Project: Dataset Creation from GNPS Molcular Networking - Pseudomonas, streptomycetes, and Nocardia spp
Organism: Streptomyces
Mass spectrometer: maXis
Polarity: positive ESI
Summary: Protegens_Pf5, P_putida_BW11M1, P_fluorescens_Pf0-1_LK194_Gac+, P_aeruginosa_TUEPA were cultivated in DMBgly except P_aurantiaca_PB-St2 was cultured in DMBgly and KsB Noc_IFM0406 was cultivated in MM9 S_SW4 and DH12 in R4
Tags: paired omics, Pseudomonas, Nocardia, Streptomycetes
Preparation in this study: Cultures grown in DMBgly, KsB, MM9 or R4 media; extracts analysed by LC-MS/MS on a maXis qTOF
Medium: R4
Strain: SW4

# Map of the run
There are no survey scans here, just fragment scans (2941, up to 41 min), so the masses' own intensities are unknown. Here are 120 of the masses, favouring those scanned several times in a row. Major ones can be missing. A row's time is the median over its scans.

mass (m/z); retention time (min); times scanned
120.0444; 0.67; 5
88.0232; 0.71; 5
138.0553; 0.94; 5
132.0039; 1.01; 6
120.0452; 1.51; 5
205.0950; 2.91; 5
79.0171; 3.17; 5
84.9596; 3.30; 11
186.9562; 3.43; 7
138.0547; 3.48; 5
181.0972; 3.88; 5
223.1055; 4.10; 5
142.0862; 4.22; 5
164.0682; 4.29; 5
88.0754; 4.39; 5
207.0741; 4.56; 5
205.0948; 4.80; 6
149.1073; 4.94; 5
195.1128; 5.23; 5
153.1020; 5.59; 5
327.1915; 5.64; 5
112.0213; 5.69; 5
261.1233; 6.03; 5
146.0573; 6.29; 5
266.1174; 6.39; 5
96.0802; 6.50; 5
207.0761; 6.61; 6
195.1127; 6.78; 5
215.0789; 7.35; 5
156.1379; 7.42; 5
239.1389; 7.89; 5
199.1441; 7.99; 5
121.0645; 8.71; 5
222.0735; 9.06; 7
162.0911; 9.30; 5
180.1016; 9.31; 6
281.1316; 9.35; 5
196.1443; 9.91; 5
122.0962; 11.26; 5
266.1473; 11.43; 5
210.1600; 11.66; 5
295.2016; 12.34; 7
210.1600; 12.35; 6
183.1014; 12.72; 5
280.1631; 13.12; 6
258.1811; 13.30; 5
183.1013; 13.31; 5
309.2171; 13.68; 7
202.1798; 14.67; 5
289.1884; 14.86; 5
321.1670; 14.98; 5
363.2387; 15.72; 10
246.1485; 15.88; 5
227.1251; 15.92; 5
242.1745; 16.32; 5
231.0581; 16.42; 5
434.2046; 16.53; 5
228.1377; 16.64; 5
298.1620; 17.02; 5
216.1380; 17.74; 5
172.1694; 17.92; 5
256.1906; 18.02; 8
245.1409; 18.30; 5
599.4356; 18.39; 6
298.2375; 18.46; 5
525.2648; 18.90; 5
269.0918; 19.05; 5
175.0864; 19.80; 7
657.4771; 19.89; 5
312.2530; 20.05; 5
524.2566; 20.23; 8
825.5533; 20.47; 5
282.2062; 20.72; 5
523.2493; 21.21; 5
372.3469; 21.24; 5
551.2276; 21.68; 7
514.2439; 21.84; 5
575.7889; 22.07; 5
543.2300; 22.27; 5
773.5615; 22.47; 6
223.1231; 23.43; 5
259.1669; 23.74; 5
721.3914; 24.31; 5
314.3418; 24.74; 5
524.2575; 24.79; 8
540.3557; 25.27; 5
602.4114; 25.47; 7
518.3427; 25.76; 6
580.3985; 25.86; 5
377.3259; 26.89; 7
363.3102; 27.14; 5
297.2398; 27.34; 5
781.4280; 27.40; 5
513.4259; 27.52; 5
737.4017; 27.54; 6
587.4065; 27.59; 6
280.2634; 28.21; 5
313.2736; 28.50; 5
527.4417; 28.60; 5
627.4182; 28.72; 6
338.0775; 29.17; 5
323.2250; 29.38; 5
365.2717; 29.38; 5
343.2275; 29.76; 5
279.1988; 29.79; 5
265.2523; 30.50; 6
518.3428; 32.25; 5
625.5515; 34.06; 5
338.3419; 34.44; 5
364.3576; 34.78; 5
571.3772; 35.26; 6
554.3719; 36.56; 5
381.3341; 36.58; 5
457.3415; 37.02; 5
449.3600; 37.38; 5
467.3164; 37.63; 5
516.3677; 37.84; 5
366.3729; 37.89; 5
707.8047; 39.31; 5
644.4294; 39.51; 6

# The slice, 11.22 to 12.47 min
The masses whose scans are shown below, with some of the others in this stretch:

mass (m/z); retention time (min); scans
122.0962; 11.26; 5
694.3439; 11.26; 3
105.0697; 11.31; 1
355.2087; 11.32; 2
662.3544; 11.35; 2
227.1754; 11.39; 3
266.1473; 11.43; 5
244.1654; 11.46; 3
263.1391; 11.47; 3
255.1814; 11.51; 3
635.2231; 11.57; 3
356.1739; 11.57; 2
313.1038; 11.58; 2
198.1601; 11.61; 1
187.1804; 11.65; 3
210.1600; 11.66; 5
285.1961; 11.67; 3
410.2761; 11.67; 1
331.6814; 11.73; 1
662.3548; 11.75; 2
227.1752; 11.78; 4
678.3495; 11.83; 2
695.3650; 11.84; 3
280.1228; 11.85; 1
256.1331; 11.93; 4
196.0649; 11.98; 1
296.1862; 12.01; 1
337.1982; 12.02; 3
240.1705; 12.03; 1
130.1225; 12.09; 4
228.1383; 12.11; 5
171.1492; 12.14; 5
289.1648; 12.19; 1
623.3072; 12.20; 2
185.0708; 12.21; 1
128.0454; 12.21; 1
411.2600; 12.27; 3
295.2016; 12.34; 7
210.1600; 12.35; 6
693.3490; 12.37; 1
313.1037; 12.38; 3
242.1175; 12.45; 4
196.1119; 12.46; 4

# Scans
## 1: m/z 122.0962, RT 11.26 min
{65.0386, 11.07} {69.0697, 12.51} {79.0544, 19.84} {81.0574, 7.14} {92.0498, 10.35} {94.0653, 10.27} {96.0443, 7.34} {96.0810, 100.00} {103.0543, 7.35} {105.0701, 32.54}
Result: Composition C8H12N+; not identified further.
Peak formulas, by exact mass:
- 65.0386 C5H5+
- 69.0697 C5H9+
- 79.0544 C6H7+
- 92.0498 C6H6N+
- 94.0653 C6H8N+
- 96.0810 C6H10N+
- 105.0701 C8H9+

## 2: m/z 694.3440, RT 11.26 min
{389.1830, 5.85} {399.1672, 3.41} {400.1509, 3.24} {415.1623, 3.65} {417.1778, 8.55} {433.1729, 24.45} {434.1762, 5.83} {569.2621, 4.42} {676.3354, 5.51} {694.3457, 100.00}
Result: Mass differences fit H2O to 676.3354.

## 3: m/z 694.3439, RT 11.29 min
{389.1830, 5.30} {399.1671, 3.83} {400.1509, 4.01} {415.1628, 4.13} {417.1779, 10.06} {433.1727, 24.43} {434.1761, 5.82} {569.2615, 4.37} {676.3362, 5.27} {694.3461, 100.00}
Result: Ion C39H47F3N3O5+; neutral C39H46F3N3O5, RDBE 17; structure open.
Peak formulas, by exact mass:
- 400.1509 C26H20F2NO+
- 569.2615 C32H36F3N2O4+
- 676.3362 C39H45F3N3O4+
- 694.3461 C39H47F3N3O5+ (precursor)

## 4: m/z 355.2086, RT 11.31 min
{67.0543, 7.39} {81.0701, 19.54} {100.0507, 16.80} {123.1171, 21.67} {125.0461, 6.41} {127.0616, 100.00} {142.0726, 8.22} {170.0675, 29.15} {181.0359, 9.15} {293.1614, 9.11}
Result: Formula candidates: C15H27N6O4+ 0.37. Small ions: 123.1171 C9H15+, 100.0507 C3H6N3O+, 81.0701 C6H9+, 67.0543 C5H7+.

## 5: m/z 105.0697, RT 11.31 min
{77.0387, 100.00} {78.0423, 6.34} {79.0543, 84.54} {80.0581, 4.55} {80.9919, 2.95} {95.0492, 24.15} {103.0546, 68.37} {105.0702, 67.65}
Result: Composition C8H9+; not identified further.
Peak formulas, by exact mass:
- 77.0387 C6H5+
- 79.0543 C6H7+
- 105.0702 C8H9+ (precursor)

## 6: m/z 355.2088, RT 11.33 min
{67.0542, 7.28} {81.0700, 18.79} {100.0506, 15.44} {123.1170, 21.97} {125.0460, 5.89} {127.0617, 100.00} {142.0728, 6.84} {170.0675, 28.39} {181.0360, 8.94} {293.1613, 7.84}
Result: Formula candidates: C15H27N6O4+ 0.14. Small ions: 123.1170 C9H15+, 100.0506 C3H6N3O+, 81.0700 C6H9+, 67.0542 C5H7+.

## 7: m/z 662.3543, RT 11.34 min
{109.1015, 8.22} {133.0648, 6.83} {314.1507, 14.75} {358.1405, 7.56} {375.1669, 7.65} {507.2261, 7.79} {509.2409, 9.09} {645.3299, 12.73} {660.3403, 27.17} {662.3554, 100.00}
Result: Ion formula probably C36H48N5O7+.
Peak formulas, by exact mass:
- 109.1015 C8H13+
- 133.0648 C9H9O+
- 314.1507 C17H20N3O3+
- 358.1405 C18H20N3O5+
- 375.1669 C18H23N4O5+
- 509.2409 C27H33N4O6+
- 645.3299 C36H45N4O7+
- 662.3554 C36H48N5O7+ (precursor)

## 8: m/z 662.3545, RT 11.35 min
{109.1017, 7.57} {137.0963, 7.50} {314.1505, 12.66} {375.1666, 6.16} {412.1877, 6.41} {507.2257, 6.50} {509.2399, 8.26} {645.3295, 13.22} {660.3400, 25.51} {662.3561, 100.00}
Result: Ion formula probably C36H48N5O7+.
Peak formulas, by exact mass:
- 109.1017 C8H13+
- 137.0963 C9H13O+
- 314.1505 C17H20N3O3+
- 375.1666 C18H23N4O5+
- 412.1877 C22H26N3O5+
- 507.2257 C27H31N4O6+
- 509.2399 C27H33N4O6+
- 645.3295 C36H45N4O7+
- 662.3561 C36H48N5O7+ (precursor)

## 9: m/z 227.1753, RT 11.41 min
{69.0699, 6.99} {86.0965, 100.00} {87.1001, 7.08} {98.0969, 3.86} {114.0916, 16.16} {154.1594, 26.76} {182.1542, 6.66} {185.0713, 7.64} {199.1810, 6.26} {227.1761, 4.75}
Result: Composition C12H23N2O2+; not identified further. Likely class: Carboxylic acids and derivatives.
Peak formulas, by exact mass:
- 69.0699 C5H9+
- 86.0965 C5H12N+
- 114.0916 C6H12NO+
- 154.1594 C10H20N+
- 182.1542 C11H20NO+
- 199.1810 C11H23N2O+
- 227.1761 C12H23N2O2+ (precursor)

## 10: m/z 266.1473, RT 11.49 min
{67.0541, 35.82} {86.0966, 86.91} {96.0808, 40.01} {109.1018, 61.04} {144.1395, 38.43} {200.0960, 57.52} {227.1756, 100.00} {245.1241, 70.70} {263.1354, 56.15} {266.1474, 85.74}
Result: C11H21N3NaO3+; most likely C11H21N3O3 as [M+Na]+. No structure assigned. Another ion of the same compound would help confirm this.
Peak formulas, by exact mass:
- 67.0541 C5H7+
- 86.0966 C5H12N+
- 96.0808 C6H10N+
- 109.1018 C8H13+
- 144.1395 C8H18NO+
- 266.1474 C11H21N3NaO3+ (precursor)

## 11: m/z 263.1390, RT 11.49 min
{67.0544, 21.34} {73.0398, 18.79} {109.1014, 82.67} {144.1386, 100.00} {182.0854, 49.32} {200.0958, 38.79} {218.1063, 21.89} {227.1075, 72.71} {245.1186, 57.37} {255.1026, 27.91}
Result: Small ions: 109.1014 C8H13+, 73.0398 C2H5N2O+, 67.0544 C5H7+.

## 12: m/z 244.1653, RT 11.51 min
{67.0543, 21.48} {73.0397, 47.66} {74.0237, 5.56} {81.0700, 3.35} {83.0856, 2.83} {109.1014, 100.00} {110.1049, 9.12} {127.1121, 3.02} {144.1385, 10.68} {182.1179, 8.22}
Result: Elutes with scan 10, and the two masses fit one molecule, C11H21N3O3, as [M+Na]+ there and [M+H]+ here. So this ion is probably C11H22N3O3+.
Peak formulas, by exact mass:
- 67.0543 C5H7+
- 73.0397 C2H5N2O+
- 74.0237 C2H4NO2+
- 109.1014 C8H13+
- 144.1385 C8H18NO+
- 182.1179 C10H16NO2+
Chance of each structure for C11H21N3O3 [M+H]+:
- 2-(octanoylamino)propanediamide, CCCCCCCC(=O)NC(C(N)=O)C(N)=O 0.44
- other 0.56

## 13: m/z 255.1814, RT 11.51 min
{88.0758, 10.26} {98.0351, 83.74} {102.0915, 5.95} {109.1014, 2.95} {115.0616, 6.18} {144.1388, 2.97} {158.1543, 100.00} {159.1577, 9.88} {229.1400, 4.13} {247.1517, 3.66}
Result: Formula candidates: C12H23N4O2+ 0.72. Under C12H23N4O2+: fragment formulas: 158.1543 C9H20NO+, 102.0915 C5H12NO+, 98.0351 C3H4N3O+, 88.0758 C4H10NO+.

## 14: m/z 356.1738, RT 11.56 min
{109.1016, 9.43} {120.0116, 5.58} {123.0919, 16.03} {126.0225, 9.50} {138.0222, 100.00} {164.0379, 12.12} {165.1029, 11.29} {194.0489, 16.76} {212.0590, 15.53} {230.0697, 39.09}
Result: Formula candidates: C14H30NO7S+ 0.10. Small ions: 165.1029 C9H13N2O+, 123.0919 C7H11N2+, 109.1016 C8H13+.

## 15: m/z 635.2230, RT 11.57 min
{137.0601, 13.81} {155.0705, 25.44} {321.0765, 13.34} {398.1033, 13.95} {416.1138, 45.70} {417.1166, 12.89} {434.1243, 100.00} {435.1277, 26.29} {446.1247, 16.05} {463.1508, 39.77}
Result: Formula candidates: C33H35N2O11+ 0.15; C34H39N2O6S2+ 0.11. Small ions: 155.0705 C8H11O3+, 137.0601 C8H9O2+.

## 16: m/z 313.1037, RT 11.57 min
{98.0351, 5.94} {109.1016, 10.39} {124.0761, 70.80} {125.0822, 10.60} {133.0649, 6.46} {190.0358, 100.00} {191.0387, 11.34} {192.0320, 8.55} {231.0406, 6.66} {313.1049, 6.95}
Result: Formula candidates: C14H13N6O3+ 0.24. Small ions: 124.0761 C7H10NO+, 109.1016 C8H13+, 98.0351 C3H4N3O+.

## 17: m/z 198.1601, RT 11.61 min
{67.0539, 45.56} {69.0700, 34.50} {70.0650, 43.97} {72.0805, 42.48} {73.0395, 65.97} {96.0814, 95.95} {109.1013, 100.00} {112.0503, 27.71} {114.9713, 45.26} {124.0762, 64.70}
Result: Formula candidates: C10H20N3O+ 0.43. Small ions: 124.0762 C7H10NO+, 112.0503 C4H6N3O+, 109.1013 C8H13+, 96.0814 C6H10N+, 73.0395 C2H5N2O+, 72.0805 C4H10N+, 70.0650 C4H8N+, 69.0700 C5H9+, 67.0539 C5H7+.

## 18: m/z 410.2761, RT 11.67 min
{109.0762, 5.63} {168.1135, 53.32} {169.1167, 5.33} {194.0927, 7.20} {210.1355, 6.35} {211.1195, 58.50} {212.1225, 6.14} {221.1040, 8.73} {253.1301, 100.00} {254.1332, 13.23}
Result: Formula candidates: C20H36N5O4+ 0.44. Small ions: 168.1135 C8H14N3O+, 109.0762 C6H9N2+.

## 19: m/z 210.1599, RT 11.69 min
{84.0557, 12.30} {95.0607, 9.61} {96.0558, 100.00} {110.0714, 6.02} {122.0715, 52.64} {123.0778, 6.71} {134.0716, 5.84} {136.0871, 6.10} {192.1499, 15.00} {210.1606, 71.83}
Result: Composition C11H20N3O+; not identified further.
Peak formulas, by exact mass:
- 84.0557 C3H6N3+
- 95.0607 C5H7N2+
- 96.0558 C4H6N3+
- 110.0714 C5H8N3+
- 122.0715 C6H8N3+
- 136.0871 C7H10N3+
- 192.1499 C11H18N3+
- 210.1606 C11H20N3O+ (precursor)

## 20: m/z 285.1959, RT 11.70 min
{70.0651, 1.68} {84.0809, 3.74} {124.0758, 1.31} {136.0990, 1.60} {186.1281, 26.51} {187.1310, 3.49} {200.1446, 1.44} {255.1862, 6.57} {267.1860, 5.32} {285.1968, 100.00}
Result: C18H25N2O+; most likely C18H24N2O as [M+H]+. No structure assigned.
Peak formulas, by exact mass:
- 70.0651 C4H8N+
- 84.0809 C5H10N+
- 124.0758 C7H10NO+
- 186.1281 C13H16N+
- 200.1446 C14H18N+
- 255.1862 C17H23N2+
- 267.1860 C18H23N2+
- 285.1968 C18H25N2O+ (precursor)

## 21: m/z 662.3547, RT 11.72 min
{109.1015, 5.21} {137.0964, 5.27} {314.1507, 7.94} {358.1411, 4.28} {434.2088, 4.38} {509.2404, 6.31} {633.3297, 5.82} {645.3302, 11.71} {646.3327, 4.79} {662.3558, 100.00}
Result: C36H48N5O7+; most likely C36H47N5O7 as [M+H]+. No structure assigned.
Peak formulas, by exact mass:
- 109.1015 C8H13+
- 137.0964 C9H13O+
- 314.1507 C17H20N3O3+
- 358.1411 C18H20N3O5+
- 434.2088 C25H28N3O4+
- 509.2404 C27H33N4O6+
- 633.3297 C35H45N4O7+
- 645.3302 C36H45N4O7+
- 662.3558 C36H48N5O7+ (precursor)

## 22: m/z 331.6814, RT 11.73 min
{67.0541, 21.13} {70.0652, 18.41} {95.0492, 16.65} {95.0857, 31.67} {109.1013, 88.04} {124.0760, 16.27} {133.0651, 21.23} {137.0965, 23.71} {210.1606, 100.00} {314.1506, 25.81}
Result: Small ions: 124.0760 C7H10NO+, 109.1013 C8H13+, 95.0857 C7H11+, 95.0492 C6H7O+, 70.0652 C4H8N+, 67.0541 C5H7+.

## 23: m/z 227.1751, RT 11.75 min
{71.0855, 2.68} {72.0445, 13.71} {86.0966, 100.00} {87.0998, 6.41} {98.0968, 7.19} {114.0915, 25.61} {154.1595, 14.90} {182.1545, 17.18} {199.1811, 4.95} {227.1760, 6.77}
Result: Composition C12H23N2O2+; not identified further. Likely class: Carboxylic acids and derivatives.
Peak formulas, by exact mass:
- 72.0445 C3H6NO+
- 86.0966 C5H12N+
- 98.0968 C6H12N+
- 114.0915 C6H12NO+
- 154.1595 C10H20N+
- 182.1545 C11H20NO+
- 199.1811 C11H23N2O+
- 227.1760 C12H23N2O2+ (precursor)

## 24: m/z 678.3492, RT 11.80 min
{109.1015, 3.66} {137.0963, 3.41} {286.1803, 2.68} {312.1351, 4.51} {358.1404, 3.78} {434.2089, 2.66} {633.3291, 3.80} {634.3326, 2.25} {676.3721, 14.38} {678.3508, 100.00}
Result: Mass differences fit CH3NO to 633.3291. Small ions: 137.0963 C9H13O+, 109.1015 C8H13+.

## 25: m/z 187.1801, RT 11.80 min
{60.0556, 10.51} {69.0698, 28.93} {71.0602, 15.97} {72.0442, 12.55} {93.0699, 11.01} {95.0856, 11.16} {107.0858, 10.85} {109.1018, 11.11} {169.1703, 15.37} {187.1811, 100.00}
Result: C10H23N2O+; most likely C10H22N2O as [M+H]+. No structure assigned.
Peak formulas, by exact mass:
- 69.0698 C5H9+
- 71.0602 C3H7N2+
- 72.0442 C3H6NO+
- 93.0699 C7H9+
- 95.0856 C7H11+
- 109.1018 C8H13+
- 169.1703 C10H21N2+
- 187.1811 C10H23N2O+ (precursor)

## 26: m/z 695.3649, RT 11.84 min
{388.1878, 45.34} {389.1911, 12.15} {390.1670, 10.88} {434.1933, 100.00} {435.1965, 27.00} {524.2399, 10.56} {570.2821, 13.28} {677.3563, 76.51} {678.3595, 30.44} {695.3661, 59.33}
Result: Formula candidates: C40H52N2NaO7+ 0.74. Top candidate: [M+Na]+ of C40H52N2O7. Under C40H52N2NaO7+: fragments: 677.3563 C40H50N2NaO6+, 570.2821 C33H41NNaO6+, 524.2399 C31H35NNaO5+, 434.1933 C24H29NNaO5+, 390.1670 C22H25NNaO4+, 388.1878 C23H27NNaO3+. Mass differences fit H2O to 677.3563.

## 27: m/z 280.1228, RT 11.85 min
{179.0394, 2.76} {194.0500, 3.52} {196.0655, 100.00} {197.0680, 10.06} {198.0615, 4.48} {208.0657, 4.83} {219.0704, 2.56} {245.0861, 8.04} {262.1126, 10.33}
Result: C12H18N5OS+; most likely C12H17N5OS as [M+H]+. No structure assigned.
Peak formulas, by exact mass:
- 196.0655 C7H10N5S+
- 208.0657 C8H10N5S+
- 245.0861 C12H13N4S+
- 262.1126 C12H16N5S+
Chance of each structure for C12H17N5OS [M+H]+:
- CSc1nc(NCC=C(C)CO)c2c(ncn2C)n1 0.19
- CSc1nc(NCC=C(C)CO)c2ncn(C)c2n1 (in silico) 0.06
- CSc1nc(N(C)CC=C(C)CO)c2[nH]cnc2n1 (in silico) 0.04
- other 0.71

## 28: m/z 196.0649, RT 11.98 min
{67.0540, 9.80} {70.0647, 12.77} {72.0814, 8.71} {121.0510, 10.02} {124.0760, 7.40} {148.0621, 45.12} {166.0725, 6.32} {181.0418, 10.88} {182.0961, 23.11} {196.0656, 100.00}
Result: C7H10N5S+; most likely C7H9N5S as [M+H]+. No structure assigned.
Peak formulas, by exact mass:
- 70.0647 C4H8N+
- 121.0510 C5H5N4+
- 148.0621 C6H6N5+
- 181.0418 C6H7N5S+•
- 196.0656 C7H10N5S+ (precursor)

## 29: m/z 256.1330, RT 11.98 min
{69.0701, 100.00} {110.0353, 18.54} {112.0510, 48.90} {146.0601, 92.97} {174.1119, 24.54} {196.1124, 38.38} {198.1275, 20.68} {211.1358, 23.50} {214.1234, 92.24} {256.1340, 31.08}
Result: Composition C16H18NO2+; not identified further.
Peak formulas, by exact mass:
- 69.0701 C5H9+
- 146.0601 C9H8NO+
- 196.1124 C14H14N+
- 198.1275 C14H16N+
- 211.1358 C15H17N+•
- 214.1234 C14H16NO+
- 256.1340 C16H18NO2+ (precursor)

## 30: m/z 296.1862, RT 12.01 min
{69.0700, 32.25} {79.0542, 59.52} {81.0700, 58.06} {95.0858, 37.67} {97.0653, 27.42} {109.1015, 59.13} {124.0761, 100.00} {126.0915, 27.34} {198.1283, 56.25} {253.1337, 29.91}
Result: Ion formula probably C16H26NO4+.
Peak formulas, by exact mass:
- 69.0700 C5H9+
- 79.0542 C6H7+
- 81.0700 C6H9+
- 95.0858 C7H11+
- 97.0653 C6H9O+
- 109.1015 C8H13+
- 124.0761 C7H10NO+
- 126.0915 C7H12NO+
- 198.1283 C14H16N+

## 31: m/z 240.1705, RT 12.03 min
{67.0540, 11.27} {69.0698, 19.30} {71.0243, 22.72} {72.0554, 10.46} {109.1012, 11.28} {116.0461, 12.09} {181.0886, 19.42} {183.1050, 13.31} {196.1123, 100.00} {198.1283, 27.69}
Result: Small ions: 109.1012 C8H13+, 72.0554 C2H6N3+, 71.0243 C2H3N2O+, 69.0698 C5H9+, 67.0540 C5H7+.

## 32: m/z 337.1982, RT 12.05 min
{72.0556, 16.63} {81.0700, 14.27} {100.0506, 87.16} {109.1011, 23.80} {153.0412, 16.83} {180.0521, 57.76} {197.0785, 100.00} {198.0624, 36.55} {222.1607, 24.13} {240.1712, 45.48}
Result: Formula candidates: C15H25N6O3+ 0.23. Small ions: 109.1011 C8H13+, 100.0506 C3H6N3O+, 81.0700 C6H9+, 72.0556 C2H6N3+.

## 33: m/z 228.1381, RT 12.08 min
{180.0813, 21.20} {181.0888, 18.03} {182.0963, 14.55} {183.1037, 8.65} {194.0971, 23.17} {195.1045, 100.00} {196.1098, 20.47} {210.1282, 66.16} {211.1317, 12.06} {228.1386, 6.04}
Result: C15H18NO+; most likely C15H17NO as [M+H]+. No structure assigned.
Peak formulas, by exact mass:
- 180.0813 C13H10N+
- 181.0888 C13H11N+•
- 182.0963 C13H12N+
- 194.0971 C14H12N+
- 195.1045 C14H13N+•
- 210.1282 C15H16N+
- 228.1386 C15H18NO+ (precursor)
Chance of each structure for C15H17NO [M+H]+:
- 2-[5-[(1E)-3-methylbuta-1,3-dienyl]-1H-indol-3-yl]ethanol, C=C(C)C=Cc1ccc2[nH]cc(CCO)c2c1 0.13
- other 0.87

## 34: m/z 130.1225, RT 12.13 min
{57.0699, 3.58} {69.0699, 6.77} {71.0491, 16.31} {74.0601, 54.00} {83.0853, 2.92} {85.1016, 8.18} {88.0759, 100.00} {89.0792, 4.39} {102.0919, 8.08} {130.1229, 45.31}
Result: [M+H]+ of C7H15NO; best candidate, uncertain: Heptanamide, CCCCCCC(N)=O. Likely class: Fatty Acyls.
Peak formulas, by exact mass:
- 69.0699 C5H9+
- 71.0491 C4H7O+
- 74.0601 C3H8NO+
- 85.1016 C6H13+
- 88.0759 C4H10NO+
- 102.0919 C5H12NO+
- 130.1229 C7H16NO+ (precursor)
Chance of each structure for C7H15NO [M+H]+:
- Heptanamide, CCCCCCC(N)=O 0.62
- other 0.38

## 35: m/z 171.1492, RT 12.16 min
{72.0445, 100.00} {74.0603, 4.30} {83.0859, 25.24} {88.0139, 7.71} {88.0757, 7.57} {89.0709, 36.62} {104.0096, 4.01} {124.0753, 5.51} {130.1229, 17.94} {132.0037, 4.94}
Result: C9H19N2O+; most likely C9H18N2O as [M+H]+. No structure assigned.
Peak formulas, by exact mass:
- 72.0445 C3H6NO+
- 74.0603 C3H8NO+
- 83.0859 C6H11+
- 88.0757 C4H10NO+
- 89.0709 C3H9N2O+
- 130.1229 C7H16NO+
Chance of each structure for C9H18N2O [M+H]+:
- 3-Cyclohexyl-1,1-dimethylurea, CN(C)C(=O)NC1CCCCC1 0.49
- other 0.51

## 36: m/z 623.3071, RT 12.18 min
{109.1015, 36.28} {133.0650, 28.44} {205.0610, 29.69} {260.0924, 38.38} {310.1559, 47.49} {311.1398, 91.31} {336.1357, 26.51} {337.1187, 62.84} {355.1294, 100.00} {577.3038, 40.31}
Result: C33H43N4O8+; most likely C33H42N4O8 as [M+H]+. No structure assigned.
Peak formulas, by exact mass:
- 109.1015 C8H13+
- 133.0650 C9H9O+
- 205.0610 C10H9N2O3+
- 260.0924 C14H14NO4+
- 310.1559 C18H20N3O2+
- 311.1398 C18H19N2O3+
- 336.1357 C19H18N3O3+
- 337.1187 C19H17N2O4+
- 355.1294 C19H19N2O5+
- 577.3038 C32H41N4O6+

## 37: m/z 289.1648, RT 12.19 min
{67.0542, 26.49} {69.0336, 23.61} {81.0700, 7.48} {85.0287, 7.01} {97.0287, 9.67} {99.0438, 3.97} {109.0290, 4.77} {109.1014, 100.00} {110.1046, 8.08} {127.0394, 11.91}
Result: Composition C14H25O6+; not identified further.
Peak formulas, by exact mass:
- 67.0542 C5H7+
- 69.0336 C4H5O+
- 81.0700 C6H9+
- 85.0287 C4H5O2+
- 97.0287 C5H5O2+
- 109.0290 C6H5O2+
- 109.1014 C8H13+
- 127.0394 C6H7O3+

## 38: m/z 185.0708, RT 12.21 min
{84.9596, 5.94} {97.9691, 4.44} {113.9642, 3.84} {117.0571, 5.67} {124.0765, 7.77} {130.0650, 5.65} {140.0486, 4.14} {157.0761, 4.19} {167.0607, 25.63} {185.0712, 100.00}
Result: C11H9N2O+; most likely C11H8N2O as [M+H]+. No structure assigned.
Peak formulas, by exact mass:
- 117.0571 C8H7N+•
- 130.0650 C9H8N+
- 157.0761 C10H9N2+
- 167.0607 C11H7N2+
- 185.0712 C11H9N2O+ (precursor)

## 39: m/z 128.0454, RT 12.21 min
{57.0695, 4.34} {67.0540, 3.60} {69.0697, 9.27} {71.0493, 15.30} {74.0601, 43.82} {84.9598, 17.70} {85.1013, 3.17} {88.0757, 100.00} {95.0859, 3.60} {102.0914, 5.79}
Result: Small ions: 71.0493 C4H7O+.

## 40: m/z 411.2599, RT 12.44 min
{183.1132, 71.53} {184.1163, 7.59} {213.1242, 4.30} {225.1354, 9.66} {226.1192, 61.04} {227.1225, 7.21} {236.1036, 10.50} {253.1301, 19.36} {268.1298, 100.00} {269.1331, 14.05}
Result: C20H35N4O5+; most likely C20H34N4O5 as [M+H]+. No structure assigned.
Peak formulas, by exact mass:
- 183.1132 C9H15N2O2+
- 213.1242 C10H17N2O3+
- 225.1354 C10H17N4O2+
- 226.1192 C10H16N3O3+
- 236.1036 C11H14N3O3+
- 253.1301 C11H17N4O3+
- 268.1298 C12H18N3O4+

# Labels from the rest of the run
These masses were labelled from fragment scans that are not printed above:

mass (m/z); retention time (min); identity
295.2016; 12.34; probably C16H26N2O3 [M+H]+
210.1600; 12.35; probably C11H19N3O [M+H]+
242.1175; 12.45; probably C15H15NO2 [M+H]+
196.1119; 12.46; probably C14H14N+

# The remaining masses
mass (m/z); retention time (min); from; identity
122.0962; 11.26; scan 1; C8H12N+
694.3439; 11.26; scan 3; C39H47F3N3O5+
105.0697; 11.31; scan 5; C8H9+
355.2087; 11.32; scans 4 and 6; not assigned
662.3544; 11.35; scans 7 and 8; tentatively C36H48N5O7+
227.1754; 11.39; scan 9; C12H23N2O2+
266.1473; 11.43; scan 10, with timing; probably [M+Na]+ of the molecule that gives 244.1654 (C11H21N3O3)
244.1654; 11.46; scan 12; probably C11H21N3O3 [M+H]+
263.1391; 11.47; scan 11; not assigned
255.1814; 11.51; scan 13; not assigned
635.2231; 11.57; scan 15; not assigned
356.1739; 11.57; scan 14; not assigned
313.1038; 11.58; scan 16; not assigned
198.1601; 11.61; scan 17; not assigned
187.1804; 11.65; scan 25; probably C10H22N2O [M+H]+
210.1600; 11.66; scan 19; C11H20N3O+
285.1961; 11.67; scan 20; probably C18H24N2O [M+H]+
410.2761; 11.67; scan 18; not assigned
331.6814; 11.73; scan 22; not assigned
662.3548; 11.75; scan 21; probably C36H47N5O7 [M+H]+
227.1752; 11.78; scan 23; C12H23N2O2+
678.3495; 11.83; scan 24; not assigned
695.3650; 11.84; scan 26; not assigned
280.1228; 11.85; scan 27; probably C12H17N5OS [M+H]+
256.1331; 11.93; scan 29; C16H18NO2+
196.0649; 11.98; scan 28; probably C7H9N5S [M+H]+
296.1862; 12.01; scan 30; tentatively C16H26NO4+
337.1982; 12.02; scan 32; not assigned
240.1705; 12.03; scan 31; not assigned
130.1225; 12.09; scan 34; tentatively Heptanamide, C7H15NO [M+H]+
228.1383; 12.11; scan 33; probably C15H17NO [M+H]+
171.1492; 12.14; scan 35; probably C9H18N2O [M+H]+
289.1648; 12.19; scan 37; C14H25O6+
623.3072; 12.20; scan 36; probably C33H42N4O8 [M+H]+
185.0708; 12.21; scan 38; probably C11H8N2O [M+H]+
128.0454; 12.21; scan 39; not assigned
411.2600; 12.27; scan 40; probably C20H34N4O5 [M+H]+
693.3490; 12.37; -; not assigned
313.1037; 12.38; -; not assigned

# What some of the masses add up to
- At 11.46 min, 2 masses probably come from one molecule, C11H21N3O3: 244.1654 [M+H]+ and 266.1473 [M+Na]+.